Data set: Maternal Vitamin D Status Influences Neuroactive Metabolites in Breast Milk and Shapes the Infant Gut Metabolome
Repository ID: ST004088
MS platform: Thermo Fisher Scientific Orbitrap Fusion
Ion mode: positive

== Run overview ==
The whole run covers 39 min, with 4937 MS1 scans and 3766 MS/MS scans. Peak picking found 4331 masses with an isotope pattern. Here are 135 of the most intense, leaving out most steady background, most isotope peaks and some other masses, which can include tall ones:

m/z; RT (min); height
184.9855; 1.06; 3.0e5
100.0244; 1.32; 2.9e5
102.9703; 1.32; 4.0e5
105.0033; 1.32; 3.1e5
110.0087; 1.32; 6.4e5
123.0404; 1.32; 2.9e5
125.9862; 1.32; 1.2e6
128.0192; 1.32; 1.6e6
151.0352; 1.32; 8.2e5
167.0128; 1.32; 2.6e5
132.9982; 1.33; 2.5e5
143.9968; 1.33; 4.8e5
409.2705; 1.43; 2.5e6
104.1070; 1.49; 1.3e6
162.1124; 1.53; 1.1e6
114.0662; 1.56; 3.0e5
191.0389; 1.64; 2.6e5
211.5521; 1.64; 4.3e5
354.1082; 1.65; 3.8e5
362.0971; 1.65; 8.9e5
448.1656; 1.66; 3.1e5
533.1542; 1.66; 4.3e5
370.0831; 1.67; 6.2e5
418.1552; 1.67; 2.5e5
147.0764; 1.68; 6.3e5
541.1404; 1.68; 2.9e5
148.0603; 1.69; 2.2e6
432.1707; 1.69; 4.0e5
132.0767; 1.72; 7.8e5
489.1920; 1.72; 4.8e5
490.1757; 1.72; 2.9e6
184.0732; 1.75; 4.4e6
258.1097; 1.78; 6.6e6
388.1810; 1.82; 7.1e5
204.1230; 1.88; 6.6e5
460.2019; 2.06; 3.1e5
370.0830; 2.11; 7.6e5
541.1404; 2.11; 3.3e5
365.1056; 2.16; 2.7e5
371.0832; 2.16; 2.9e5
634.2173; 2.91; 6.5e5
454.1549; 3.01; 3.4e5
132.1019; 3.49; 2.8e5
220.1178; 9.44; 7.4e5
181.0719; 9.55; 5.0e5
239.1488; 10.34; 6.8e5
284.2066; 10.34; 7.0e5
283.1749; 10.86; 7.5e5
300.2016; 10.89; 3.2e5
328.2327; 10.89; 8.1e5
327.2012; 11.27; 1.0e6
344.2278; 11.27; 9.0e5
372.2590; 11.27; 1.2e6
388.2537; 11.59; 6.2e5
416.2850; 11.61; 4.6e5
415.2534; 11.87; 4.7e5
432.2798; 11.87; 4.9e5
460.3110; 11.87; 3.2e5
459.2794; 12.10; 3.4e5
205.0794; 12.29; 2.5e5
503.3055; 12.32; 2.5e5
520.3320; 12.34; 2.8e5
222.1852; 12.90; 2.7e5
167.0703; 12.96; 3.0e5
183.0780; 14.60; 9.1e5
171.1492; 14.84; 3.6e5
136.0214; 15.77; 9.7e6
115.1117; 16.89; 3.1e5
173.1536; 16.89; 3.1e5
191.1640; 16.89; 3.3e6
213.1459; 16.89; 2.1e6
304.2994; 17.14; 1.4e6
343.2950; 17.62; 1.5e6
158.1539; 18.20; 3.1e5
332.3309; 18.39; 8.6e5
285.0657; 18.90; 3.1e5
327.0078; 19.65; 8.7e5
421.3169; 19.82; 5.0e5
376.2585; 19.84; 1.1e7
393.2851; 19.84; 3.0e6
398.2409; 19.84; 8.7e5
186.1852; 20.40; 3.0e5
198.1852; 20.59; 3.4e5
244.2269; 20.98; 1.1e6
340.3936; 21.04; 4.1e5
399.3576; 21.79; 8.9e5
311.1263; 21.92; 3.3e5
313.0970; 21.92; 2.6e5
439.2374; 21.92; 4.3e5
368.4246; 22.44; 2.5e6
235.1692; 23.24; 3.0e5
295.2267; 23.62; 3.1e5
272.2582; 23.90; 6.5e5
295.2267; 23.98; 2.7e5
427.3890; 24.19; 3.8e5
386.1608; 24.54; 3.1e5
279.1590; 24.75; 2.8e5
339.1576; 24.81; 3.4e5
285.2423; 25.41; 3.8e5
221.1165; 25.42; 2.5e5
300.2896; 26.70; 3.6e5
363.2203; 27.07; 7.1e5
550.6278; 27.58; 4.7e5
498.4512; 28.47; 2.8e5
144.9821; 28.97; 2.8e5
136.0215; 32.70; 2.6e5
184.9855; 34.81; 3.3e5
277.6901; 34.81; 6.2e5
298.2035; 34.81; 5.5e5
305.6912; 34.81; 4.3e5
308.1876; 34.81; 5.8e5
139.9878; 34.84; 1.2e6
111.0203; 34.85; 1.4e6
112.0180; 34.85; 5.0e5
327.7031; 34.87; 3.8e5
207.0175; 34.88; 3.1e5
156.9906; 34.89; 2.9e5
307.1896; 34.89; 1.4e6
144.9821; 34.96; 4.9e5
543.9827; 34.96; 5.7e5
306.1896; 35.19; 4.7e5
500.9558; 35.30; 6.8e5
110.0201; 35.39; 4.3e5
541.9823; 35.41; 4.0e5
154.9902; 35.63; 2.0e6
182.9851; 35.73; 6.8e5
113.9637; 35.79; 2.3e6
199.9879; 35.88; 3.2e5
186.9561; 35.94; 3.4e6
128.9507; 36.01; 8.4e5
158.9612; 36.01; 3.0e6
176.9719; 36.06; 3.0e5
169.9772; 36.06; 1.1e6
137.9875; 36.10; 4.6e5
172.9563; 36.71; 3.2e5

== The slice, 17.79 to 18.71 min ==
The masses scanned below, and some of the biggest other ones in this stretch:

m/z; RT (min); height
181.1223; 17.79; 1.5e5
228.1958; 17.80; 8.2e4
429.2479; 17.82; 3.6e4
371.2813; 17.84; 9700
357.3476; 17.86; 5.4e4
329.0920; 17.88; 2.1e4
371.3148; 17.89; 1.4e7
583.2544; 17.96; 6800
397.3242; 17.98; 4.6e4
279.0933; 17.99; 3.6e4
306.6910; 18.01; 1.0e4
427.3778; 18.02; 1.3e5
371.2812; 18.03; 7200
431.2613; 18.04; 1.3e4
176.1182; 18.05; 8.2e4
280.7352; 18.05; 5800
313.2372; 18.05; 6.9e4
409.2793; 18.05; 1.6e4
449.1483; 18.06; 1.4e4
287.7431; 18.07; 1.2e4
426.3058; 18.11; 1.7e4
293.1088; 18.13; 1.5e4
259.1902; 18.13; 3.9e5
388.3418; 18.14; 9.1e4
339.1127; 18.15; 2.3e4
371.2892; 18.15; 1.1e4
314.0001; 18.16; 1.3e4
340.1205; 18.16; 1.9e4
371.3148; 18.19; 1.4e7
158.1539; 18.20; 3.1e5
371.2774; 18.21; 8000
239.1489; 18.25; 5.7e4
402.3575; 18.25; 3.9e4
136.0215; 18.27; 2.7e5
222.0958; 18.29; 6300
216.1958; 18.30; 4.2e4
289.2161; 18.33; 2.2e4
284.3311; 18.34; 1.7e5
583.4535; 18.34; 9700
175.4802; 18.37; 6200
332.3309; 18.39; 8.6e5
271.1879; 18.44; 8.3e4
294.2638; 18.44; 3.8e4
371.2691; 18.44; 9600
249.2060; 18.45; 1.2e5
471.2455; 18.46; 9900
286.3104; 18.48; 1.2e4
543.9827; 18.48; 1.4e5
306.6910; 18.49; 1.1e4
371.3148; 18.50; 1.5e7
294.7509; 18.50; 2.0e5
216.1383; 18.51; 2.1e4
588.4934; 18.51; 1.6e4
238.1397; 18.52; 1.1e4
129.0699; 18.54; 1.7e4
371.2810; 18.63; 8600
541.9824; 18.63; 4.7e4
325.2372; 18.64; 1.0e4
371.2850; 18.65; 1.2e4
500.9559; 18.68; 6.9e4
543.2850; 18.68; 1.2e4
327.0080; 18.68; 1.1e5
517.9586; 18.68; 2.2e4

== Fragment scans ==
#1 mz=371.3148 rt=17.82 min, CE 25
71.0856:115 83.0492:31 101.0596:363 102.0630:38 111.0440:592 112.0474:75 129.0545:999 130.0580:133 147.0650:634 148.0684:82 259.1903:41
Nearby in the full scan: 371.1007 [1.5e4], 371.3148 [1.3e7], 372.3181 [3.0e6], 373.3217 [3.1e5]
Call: Putatively Di(2-ethylhexyl) adipate (C22H42O4, [M+H]+): CCCCC(CC)COC(=O)CCCCC(=O)OCC(CC)CCCC. Class: Fatty Acyls.
Peak assignments:
71.0856 = C5H11+
83.0492 = C5H7O+
101.0596 = C5H9O2+
111.0440 = C6H7O2+
129.0545 = C6H9O3+
147.0650 = C6H11O4+
259.1903 = C14H27O4+ (piece *OC(=O)CCCCC(=O)OCC(CC)CCCC)

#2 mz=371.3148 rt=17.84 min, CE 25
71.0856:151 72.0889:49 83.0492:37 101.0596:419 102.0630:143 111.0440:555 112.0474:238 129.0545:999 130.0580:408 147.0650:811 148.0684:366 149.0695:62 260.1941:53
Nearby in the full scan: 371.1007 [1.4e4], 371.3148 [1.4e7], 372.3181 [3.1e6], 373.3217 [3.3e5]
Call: Level 3: C22H42O4 | [M+H]+ | Di(2-ethylhexyl) adipate or isomer | CCCCC(CC)COC(=O)CCCCC(=O)OCC(CC)CCCC. Class: Fatty Acyls.
Peak assignments:
71.0856 = C5H11+
83.0492 = C5H7O+
101.0596 = C5H9O2+
111.0440 = C6H7O2+
129.0545 = C6H9O3+
147.0650 = C6H11O4+

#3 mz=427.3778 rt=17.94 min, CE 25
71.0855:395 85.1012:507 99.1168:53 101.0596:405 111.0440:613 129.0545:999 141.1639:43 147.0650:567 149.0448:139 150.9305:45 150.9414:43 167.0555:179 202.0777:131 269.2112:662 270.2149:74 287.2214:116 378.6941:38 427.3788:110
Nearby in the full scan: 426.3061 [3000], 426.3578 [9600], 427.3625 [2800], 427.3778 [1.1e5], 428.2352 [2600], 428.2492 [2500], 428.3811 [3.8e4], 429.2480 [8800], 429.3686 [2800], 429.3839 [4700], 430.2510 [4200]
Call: Likely formula C26H50O4 ([M+H]+, ion C26H51O4+). Likely class: Fatty Acyls.
Candidates for C26H50O4 [M+H]+, with the chance of each:
21% bis(8-methylnonyl) hexanedioate, CC(C)CCCCCCCOC(=O)CCCCC(=O)OCCCCCCCC(C)C
5% didecyl hexanedioate, CCCCCCCCCCOC(=O)CCCCC(=O)OCCCCCCCCCC
4% CC(C)CCCC(C)CCOC(=O)CCCCC(=O)OCCC(C)CCCC(C)C (in silico)
4% bis(5-methyl-2-propan-2-ylhexyl) hexanedioate, CC(C)CCC(COC(=O)CCCCC(=O)OCC(CCC(C)C)C(C)C)C(C)C
4% bis(2-ethyloctyl) hexanedioate, CCCCCCC(CC)COC(=O)CCCCC(=O)OCC(CC)CCCCCC
62% not listed
Peak assignments:
71.0855 = C5H11+
85.1012 = C6H13+
99.1168 = C7H15+
101.0596 = C5H9O2+
111.0440 = C6H7O2+
129.0545 = C6H9O3+
141.1639 = C10H21+
147.0650 = C6H11O4+
269.2112 = C16H29O3+
287.2214 = C16H31O4+
427.3788 = C26H51O4+ precursor

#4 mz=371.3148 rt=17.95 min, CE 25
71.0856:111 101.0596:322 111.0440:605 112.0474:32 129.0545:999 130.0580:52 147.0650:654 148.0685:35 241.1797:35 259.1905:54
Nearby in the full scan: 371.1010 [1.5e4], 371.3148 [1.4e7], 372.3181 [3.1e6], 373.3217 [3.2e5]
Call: Putatively Di(2-ethylhexyl) adipate (C22H42O4, [M+H]+): CCCCC(CC)COC(=O)CCCCC(=O)OCC(CC)CCCC.
Peak assignments:
71.0856 = C5H11+
101.0596 = C5H9O2+
111.0440 = C6H7O2+
129.0545 = C6H9O3+
147.0650 = C6H11O4+
241.1797 = C14H25O3+ (piece *C(=O)CCCCC(=O)OCC(CC)CCCC)
259.1905 = C14H27O4+ (piece *OC(=O)CCCCC(=O)OCC(CC)CCCC)

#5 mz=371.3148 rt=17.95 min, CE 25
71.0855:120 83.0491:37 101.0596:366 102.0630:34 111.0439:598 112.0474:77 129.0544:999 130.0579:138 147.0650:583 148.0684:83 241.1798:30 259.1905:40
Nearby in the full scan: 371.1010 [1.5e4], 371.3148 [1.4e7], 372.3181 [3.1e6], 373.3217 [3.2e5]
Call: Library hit: Di(2-ethylhexyl) adipate; C22H42O4; [M+H]+; CCCCC(CC)COC(=O)CCCCC(=O)OCC(CC)CCCC. No standard was run, so an isomer is possible.
Peak assignments:
71.0855 = C5H11+
83.0491 = C5H7O+
101.0596 = C5H9O2+
111.0439 = C6H7O2+
129.0544 = C6H9O3+
147.0650 = C6H11O4+
241.1798 = C14H25O3+ (piece *C(=O)CCCCC(=O)OCC(CC)CCCC)
259.1905 = C14H27O4+ (piece *OC(=O)CCCCC(=O)OCC(CC)CCCC)

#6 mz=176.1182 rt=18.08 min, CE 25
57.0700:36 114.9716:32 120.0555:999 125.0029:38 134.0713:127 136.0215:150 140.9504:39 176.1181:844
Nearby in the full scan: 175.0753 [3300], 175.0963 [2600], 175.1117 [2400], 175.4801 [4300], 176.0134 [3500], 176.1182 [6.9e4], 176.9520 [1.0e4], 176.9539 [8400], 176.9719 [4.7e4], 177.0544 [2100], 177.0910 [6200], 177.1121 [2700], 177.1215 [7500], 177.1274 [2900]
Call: Ion formula C10H14N3+; adduct and structure open.
Peak assignments:
120.0555 = C6H6N3+
134.0713 = C7H8N3+
176.1181 = C10H14N3+ precursor

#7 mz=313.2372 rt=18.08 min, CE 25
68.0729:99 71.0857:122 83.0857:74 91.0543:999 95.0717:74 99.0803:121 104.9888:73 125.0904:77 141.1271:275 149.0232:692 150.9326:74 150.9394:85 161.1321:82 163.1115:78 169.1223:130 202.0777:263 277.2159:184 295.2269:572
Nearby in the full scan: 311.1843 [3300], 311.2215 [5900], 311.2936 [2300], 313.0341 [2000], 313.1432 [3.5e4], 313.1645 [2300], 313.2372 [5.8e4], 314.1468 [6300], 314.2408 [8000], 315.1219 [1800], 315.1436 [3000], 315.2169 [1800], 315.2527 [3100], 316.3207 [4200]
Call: Best ion formula, uncertain: C18H33O4+.
Peak assignments:
71.0857 = C5H11+
83.0857 = C6H11+
91.0543 = C7H7+
99.0803 = C6H11O+
141.1271 = C9H17O+
161.1321 = C12H17+
163.1115 = C11H15O+
169.1223 = C10H17O2+
277.2159 = C18H29O2+
295.2269 = C18H31O3+

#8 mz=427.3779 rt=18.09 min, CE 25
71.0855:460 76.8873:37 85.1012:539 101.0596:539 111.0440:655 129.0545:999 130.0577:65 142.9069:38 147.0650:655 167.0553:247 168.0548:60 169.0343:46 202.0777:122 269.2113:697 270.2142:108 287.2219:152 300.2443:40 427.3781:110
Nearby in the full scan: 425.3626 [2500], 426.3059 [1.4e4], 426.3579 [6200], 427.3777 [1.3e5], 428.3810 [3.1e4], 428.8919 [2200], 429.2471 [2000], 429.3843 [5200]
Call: Likely formula C26H50O4 ([M+H]+, ion C26H51O4+). Likely class: Fatty Acyls.
Candidates for C26H50O4 [M+H]+, with the chance of each:
21% bis(8-methylnonyl) hexanedioate, CC(C)CCCCCCCOC(=O)CCCCC(=O)OCCCCCCCC(C)C
5% didecyl hexanedioate, CCCCCCCCCCOC(=O)CCCCC(=O)OCCCCCCCCCC
4% CC(C)CCCC(C)CCOC(=O)CCCCC(=O)OCCC(C)CCCC(C)C (in silico)
4% bis(5-methyl-2-propan-2-ylhexyl) hexanedioate, CC(C)CCC(COC(=O)CCCCC(=O)OCC(CCC(C)C)C(C)C)C(C)C
4% bis(2-ethyloctyl) hexanedioate, CCCCCCC(CC)COC(=O)CCCCC(=O)OCC(CC)CCCCCC
62% not listed
Peak assignments:
71.0855 = C5H11+
85.1012 = C6H13+
101.0596 = C5H9O2+
111.0440 = C6H7O2+
129.0545 = C6H9O3+
147.0650 = C6H11O4+
269.2113 = C16H29O3+
287.2219 = C16H31O4+
427.3781 = C26H51O4+ precursor

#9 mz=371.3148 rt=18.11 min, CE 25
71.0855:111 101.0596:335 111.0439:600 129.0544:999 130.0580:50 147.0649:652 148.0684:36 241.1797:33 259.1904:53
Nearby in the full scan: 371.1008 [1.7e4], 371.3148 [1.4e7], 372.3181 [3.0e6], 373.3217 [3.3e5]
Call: Di(2-ethylhexyl) adipate, C22H42O4, [M+H]+, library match (level 2). SMILES CCCCC(CC)COC(=O)CCCCC(=O)OCC(CC)CCCC. (Lipids and lipid-like molecules / Fatty Acyls).
Peak assignments:
71.0855 = C5H11+
101.0596 = C5H9O2+
111.0439 = C6H7O2+
129.0544 = C6H9O3+
147.0649 = C6H11O4+
241.1797 = C14H25O3+ (piece *C(=O)CCCCC(=O)OCC(CC)CCCC)
259.1904 = C14H27O4+ (piece *OC(=O)CCCCC(=O)OCC(CC)CCCC)

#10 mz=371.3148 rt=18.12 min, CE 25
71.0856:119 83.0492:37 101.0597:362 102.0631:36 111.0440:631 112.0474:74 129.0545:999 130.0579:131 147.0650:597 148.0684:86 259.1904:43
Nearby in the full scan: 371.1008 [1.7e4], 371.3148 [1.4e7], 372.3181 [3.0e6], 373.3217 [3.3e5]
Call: [M+H]+ of Di(2-ethylhexyl) adipate (C22H42O4); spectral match. CCCCC(CC)COC(=O)CCCCC(=O)OCC(CC)CCCC. Belongs to Lipids and lipid-like molecules / Fatty Acyls.
Peak assignments:
71.0856 = C5H11+
83.0492 = C5H7O+
101.0597 = C5H9O2+
111.0440 = C6H7O2+
129.0545 = C6H9O3+
147.0650 = C6H11O4+
259.1904 = C14H27O4+ (piece *OC(=O)CCCCC(=O)OCC(CC)CCCC)

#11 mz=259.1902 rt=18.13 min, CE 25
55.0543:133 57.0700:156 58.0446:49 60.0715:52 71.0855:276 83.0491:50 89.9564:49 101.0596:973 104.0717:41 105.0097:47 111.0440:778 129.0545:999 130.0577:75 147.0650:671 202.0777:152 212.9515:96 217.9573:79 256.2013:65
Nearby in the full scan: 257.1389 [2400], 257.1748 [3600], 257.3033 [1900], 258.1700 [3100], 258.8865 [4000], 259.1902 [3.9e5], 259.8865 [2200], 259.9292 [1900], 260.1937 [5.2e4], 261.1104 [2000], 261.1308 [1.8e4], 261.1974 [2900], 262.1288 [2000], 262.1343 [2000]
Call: Ion formula C14H27O4+; adduct and structure open. Likely class: Fatty Acyls.
Peak assignments:
55.0543 = C4H7+
57.0700 = C4H9+
71.0855 = C5H11+
83.0491 = C5H7O+
101.0596 = C5H9O2+
111.0440 = C6H7O2+
129.0545 = C6H9O3+
147.0650 = C6H11O4+

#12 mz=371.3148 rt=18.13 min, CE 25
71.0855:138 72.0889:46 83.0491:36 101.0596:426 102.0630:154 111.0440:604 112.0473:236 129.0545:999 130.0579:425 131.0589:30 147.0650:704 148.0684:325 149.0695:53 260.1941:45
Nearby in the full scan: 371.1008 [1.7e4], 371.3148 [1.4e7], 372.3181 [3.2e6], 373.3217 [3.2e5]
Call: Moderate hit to Di(2-ethylhexyl) adipate, CCCCC(CC)COC(=O)CCCCC(=O)OCC(CC)CCCC; C22H42O4 as [M+H]+. The formula is firmer than the structure. (Fatty Acyls).
Peak assignments:
71.0855 = C5H11+
83.0491 = C5H7O+
101.0596 = C5H9O2+
111.0440 = C6H7O2+
129.0545 = C6H9O3+
147.0650 = C6H11O4+

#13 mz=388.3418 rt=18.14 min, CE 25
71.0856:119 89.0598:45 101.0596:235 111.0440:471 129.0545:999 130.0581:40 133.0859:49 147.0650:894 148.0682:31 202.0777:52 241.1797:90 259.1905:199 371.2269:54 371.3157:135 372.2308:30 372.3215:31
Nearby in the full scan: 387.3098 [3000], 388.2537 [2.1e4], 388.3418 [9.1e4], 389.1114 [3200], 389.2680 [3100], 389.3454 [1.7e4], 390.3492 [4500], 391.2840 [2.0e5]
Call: Di(2-ethylhexyl) adipate, CCCCC(CC)COC(=O)CCCCC(=O)OCC(CC)CCCC or a close isomer (C22H42O4, [M+NH4]+). Likely class: Fatty Acyls.
Candidates for C22H42O4 [M+NH4]+, with the chance of each:
46% Di(2-ethylhexyl) adipate, CCCCC(CC)COC(=O)CCCCC(=O)OCC(CC)CCCC
54% not listed
Peak assignments:
71.0856 = C5H11+
101.0596 = C5H9O2+
111.0440 = C6H7O2+
129.0545 = C6H9O3+
147.0650 = C6H11O4+
259.1905 = C14H27O4+
371.3157 = C22H43O4+

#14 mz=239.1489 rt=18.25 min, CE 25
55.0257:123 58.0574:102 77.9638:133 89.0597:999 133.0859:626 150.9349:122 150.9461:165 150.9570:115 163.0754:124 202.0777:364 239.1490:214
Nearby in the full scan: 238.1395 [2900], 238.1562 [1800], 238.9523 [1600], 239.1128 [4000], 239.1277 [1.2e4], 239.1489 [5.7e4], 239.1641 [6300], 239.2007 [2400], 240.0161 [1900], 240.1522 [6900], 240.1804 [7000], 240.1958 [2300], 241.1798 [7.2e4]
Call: Likely pentaethylene glycol, OCCOCCOCCOCCOCCO (C10H22O6, [M+H]+).
Candidates for C10H22O6 [M+H]+, with the chance of each:
72% pentaethylene glycol, OCCOCCOCCOCCOCCO
28% not listed
Peak assignments:
89.0597 = C4H9O2+ (piece *CCOCCO)
133.0859 = C6H13O3+ (piece *CCOCCOCCO)
239.1490 = C10H23O6+ precursor

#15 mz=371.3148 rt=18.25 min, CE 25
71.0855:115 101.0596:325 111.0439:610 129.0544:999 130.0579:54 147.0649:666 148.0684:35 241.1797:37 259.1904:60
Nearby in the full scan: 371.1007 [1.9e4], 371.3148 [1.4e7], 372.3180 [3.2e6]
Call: Di(2-ethylhexyl) adipate, C22H42O4, [M+H]+, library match (level 2). SMILES C(CCCC(=O)OCC(CC)CCCC)C(=O)OCC(CC)CCCC.
Peak assignments:
71.0855 = C5H11+
101.0596 = C5H9O2+
111.0439 = C6H7O2+
129.0544 = C6H9O3+
147.0649 = C6H11O4+
241.1797 = C14H25O3+ (piece *C(=O)CCCCC(=O)OCC(CC)CCCC)
259.1904 = C14H27O4+ (piece *OC(=O)CCCCC(=O)OCC(CC)CCCC)

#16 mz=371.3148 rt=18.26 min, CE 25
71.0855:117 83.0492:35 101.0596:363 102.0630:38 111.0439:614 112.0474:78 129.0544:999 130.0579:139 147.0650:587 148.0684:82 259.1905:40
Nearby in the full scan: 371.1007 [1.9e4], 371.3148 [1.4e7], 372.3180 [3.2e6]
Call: Di(2-ethylhexyl) adipate, C22H42O4, [M+H]+, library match (level 2). SMILES CCCCC(CC)COC(=O)CCCCC(=O)OCC(CC)CCCC. Belongs to Lipids and lipid-like molecules / Fatty Acyls.
Peak assignments:
71.0855 = C5H11+
83.0492 = C5H7O+
101.0596 = C5H9O2+
111.0439 = C6H7O2+
129.0544 = C6H9O3+
147.0650 = C6H11O4+
259.1905 = C14H27O4+ (piece *OC(=O)CCCCC(=O)OCC(CC)CCCC)

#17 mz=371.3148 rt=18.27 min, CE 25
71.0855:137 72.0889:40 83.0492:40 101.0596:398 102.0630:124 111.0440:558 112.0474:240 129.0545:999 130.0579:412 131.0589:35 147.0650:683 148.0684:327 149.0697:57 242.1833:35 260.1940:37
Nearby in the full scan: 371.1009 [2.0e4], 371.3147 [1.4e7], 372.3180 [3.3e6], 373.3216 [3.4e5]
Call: Level 3: C22H42O4 | [M+H]+ | Di(2-ethylhexyl) adipate or isomer | CCCCC(CC)COC(=O)CCCCC(=O)OCC(CC)CCCC. Belongs to Lipids and lipid-like molecules > Fatty Acyls.
Peak assignments:
71.0855 = C5H11+
83.0492 = C5H7O+
101.0596 = C5H9O2+
111.0440 = C6H7O2+
129.0545 = C6H9O3+
147.0650 = C6H11O4+

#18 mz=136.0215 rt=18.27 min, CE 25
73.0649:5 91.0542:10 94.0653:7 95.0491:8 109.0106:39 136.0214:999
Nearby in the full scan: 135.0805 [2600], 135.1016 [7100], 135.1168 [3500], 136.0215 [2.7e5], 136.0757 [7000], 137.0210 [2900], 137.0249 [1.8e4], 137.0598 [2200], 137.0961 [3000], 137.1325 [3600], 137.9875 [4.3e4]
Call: Ion formula C7H6NS+; adduct and structure open. Likely class: Benzothiazoles.
Peak assignments:
109.0106 = C6H5S+
136.0214 = C7H6NS+ precursor

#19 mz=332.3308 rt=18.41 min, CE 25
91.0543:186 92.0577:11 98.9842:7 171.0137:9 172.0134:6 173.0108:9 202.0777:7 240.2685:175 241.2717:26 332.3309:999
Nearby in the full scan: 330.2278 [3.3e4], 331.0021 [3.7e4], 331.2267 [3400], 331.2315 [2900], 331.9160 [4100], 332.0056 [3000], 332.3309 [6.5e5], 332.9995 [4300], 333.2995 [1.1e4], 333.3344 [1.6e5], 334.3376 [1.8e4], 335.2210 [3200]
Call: Tentatively Benzyl-dimethyl-tetradecylammonium, CCCCCCCCCCCCCC[N+](C)(C)Cc1ccccc1 or a related isomer (C23H42N, [M]+). Likely class: Benzene and substituted derivatives.
Peak assignments:
91.0543 = C7H7+
240.2685 = C16H34N+
332.3309 = C23H42N+ precursor

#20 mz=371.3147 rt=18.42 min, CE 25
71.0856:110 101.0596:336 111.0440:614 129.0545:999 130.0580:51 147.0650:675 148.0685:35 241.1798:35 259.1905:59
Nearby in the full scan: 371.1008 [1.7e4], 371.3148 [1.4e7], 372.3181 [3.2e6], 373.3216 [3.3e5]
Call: [M+H]+ of Di(2-ethylhexyl) adipate (C22H42O4); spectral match. CCC(CCCC)COC(=O)CCCCC(=O)OCC(CC)CCCC. Belongs to Lipids and lipid-like molecules > Fatty Acyls.
Peak assignments:
71.0856 = C5H11+
101.0596 = C5H9O2+
111.0440 = C6H7O2+
129.0545 = C6H9O3+
147.0650 = C6H11O4+
241.1798 = C14H25O3+ (piece *C(=O)CCCCC(=O)OCC(CC)CCCC)
259.1905 = C14H27O4+ (piece *OC(=O)CCCCC(=O)OCC(CC)CCCC)

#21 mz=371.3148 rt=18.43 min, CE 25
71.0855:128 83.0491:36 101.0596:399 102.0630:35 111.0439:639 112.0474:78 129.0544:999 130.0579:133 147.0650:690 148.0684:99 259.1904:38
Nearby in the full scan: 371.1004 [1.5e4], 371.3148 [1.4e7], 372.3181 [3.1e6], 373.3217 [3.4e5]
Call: C22H42O4, seen as [M+H]+. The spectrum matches Di(2-ethylhexyl) adipate, C(CCC(=O)OCC(CC)CCCC)CC(=O)OCC(CC)CCCC (MSI level 2).
Peak assignments:
71.0855 = C5H11+
83.0491 = C5H7O+
101.0596 = C5H9O2+
111.0439 = C6H7O2+
129.0544 = C6H9O3+
147.0650 = C6H11O4+
259.1904 = C14H27O4+ (piece *OC(=O)CCCCC(=O)OCC(CC)CCCC)

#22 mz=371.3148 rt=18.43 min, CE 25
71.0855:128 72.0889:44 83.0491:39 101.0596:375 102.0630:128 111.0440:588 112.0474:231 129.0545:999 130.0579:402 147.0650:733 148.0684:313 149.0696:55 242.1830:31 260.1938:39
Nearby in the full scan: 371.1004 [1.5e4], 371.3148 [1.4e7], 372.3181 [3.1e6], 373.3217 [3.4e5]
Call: [M+H]+ of C22H42O4. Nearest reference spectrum Di(2-ethylhexyl) adipate, CCCCC(CC)COC(=O)CCCCC(=O)OCC(CC)CCCC; the fit is partial, so an isomer is as likely. Compound class: Fatty Acyls.
Peak assignments:
71.0855 = C5H11+
83.0491 = C5H7O+
101.0596 = C5H9O2+
111.0440 = C6H7O2+
129.0545 = C6H9O3+
147.0650 = C6H11O4+

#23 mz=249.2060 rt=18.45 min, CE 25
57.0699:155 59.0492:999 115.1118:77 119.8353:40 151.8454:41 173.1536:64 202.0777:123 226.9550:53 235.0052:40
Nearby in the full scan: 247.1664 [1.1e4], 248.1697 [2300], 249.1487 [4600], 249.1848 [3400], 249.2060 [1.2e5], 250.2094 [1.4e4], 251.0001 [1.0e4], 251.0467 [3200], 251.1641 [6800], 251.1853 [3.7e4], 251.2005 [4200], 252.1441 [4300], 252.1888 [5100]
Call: Likely formula C13H28O4 ([M+H]+, ion C13H29O4+). Likely class: Organooxygen compounds.
Candidates for C13H28O4 [M+H]+, with the chance of each:
11% Tri(propylene glycol) butyl ether, CCCCOCC(C)OCC(C)OCC(C)O
4% 2-[2-(2-butoxypropoxy)propoxy]propan-1-ol, CCCCOC(C)COC(C)COC(C)CO
3% 3-[3-(3-butoxypropoxy)propoxy]propan-1-ol, CCCCOCCCOCCCOCCCO
82% not listed
Peak assignments:
57.0699 = C4H9+
59.0492 = C3H7O+
115.1118 = C7H15O+
173.1536 = C10H21O2+

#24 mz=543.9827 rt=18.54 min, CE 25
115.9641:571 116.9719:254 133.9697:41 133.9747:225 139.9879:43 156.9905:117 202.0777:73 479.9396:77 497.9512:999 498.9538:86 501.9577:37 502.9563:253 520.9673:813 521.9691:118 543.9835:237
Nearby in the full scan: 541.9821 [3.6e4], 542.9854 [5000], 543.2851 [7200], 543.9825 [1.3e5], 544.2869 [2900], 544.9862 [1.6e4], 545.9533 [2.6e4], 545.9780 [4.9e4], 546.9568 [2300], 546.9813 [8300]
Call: Reads as inorganic or metal-containing ion.

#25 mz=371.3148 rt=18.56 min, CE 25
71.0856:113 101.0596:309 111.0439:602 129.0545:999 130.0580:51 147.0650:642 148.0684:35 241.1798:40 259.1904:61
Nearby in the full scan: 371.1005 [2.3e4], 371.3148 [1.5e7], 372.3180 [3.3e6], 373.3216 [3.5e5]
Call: [M+H]+ of Di(2-ethylhexyl) adipate (C22H42O4); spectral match. C(CCC(=O)OCC(CC)CCCC)CC(=O)OCC(CC)CCCC. Compound class: Fatty Acyls.
Peak assignments:
71.0856 = C5H11+
101.0596 = C5H9O2+
111.0439 = C6H7O2+
129.0545 = C6H9O3+
147.0650 = C6H11O4+
241.1798 = C14H25O3+ (piece *C(=O)CCCCC(=O)OCC(CC)CCCC)
259.1904 = C14H27O4+ (piece *OC(=O)CCCCC(=O)OCC(CC)CCCC)

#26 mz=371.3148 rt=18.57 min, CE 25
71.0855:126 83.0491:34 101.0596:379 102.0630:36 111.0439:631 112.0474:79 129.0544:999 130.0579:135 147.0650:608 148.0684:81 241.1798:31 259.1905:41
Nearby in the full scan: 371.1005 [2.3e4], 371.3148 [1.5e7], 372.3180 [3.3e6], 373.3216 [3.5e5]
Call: Level 2: Di(2-ethylhexyl) adipate | C22H42O4 | [M+H]+ | CCCCC(CC)COC(=O)CCCCC(=O)OCC(CC)CCCC.
Peak assignments:
71.0855 = C5H11+
83.0491 = C5H7O+
101.0596 = C5H9O2+
111.0439 = C6H7O2+
129.0544 = C6H9O3+
147.0650 = C6H11O4+
241.1798 = C14H25O3+ (piece *C(=O)CCCCC(=O)OCC(CC)CCCC)
259.1905 = C14H27O4+ (piece *OC(=O)CCCCC(=O)OCC(CC)CCCC)

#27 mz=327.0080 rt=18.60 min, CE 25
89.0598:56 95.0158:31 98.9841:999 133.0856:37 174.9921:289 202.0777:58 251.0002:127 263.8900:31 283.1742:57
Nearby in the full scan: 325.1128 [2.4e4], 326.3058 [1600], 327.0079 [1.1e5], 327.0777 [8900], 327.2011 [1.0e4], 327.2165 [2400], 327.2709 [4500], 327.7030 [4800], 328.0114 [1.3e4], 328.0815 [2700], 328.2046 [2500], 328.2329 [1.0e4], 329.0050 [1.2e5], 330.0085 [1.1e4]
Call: Likely formula C9H18Cl3O4P ([M+H]+, ion C9H19Cl3O4P+). Likely class: Organic phosphoric acids and derivatives.

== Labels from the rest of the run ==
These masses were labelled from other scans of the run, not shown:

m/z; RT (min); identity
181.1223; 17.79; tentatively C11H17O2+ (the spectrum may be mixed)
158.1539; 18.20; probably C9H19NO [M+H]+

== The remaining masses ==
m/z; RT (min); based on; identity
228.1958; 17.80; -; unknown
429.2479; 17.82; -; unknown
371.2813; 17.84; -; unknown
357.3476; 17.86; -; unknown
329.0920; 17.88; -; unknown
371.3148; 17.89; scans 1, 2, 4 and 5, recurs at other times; putatively Di(2-ethylhexyl) adipate, C22H42O4 [M+H]+, usually a lab contaminant (perhaps background, or a peak's tail)
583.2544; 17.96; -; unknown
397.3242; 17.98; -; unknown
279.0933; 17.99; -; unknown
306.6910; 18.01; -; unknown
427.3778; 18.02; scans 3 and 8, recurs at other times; probably C26H50O4 [M+H]+ (perhaps background, or a peak's tail)
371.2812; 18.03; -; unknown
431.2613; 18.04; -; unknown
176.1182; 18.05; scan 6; C10H14N3+
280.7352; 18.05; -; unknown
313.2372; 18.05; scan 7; tentatively C18H33O4+
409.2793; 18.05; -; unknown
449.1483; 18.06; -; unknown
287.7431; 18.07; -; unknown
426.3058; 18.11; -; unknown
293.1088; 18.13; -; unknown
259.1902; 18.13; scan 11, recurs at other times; C14H27O4+ (perhaps background, or a peak's tail)
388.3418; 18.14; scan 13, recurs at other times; Di(2-ethylhexyl) adipate or an isomer, C22H42O4 [M+NH4]+, usually a lab contaminant (perhaps background, or a peak's tail)
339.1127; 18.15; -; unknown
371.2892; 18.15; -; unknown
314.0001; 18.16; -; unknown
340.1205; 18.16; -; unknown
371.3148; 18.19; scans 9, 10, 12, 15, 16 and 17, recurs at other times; putatively Di(2-ethylhexyl) adipate, C22H42O4 [M+H]+, usually a lab contaminant (perhaps background, or a peak's tail)
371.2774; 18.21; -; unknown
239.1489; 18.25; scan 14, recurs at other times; likely pentaethylene glycol, C10H22O6 [M+H]+, usually a lab contaminant (perhaps background, or a peak's tail)
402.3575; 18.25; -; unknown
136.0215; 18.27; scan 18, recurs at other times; C7H6NS+ (perhaps background, or a peak's tail)
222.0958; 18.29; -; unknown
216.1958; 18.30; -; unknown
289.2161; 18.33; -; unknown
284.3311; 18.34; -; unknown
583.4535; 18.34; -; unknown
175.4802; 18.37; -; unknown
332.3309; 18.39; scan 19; tentatively Benzyl-dimethyl-tetradecylammonium or an isomer, C23H42N [M]+, usually a lab contaminant
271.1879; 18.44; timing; probably [M+Na]+ of the molecule that gives 249.2060 (C13H28O4)
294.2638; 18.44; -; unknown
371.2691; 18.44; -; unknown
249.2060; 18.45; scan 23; probably C13H28O4 [M+H]+
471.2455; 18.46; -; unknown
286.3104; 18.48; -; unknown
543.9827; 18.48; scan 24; probably an inorganic or metal-containing ion
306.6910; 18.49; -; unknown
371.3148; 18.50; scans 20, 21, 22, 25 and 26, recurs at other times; putatively Di(2-ethylhexyl) adipate, C22H42O4 [M+H]+, usually a lab contaminant (perhaps background, or a peak's tail)
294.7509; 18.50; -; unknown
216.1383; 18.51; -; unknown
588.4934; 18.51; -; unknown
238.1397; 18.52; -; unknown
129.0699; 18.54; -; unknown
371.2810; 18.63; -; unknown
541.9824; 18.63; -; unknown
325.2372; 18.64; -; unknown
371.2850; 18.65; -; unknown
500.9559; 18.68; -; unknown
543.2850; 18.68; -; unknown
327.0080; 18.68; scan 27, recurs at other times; probably C9H18Cl3O4P [M+H]+ (perhaps background, or a peak's tail)
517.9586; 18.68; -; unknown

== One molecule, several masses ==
- At 18.45 min, 2 masses probably come from one molecule, C13H28O4: 249.2060 [M+H]+ and 271.1879 [M+Na]+.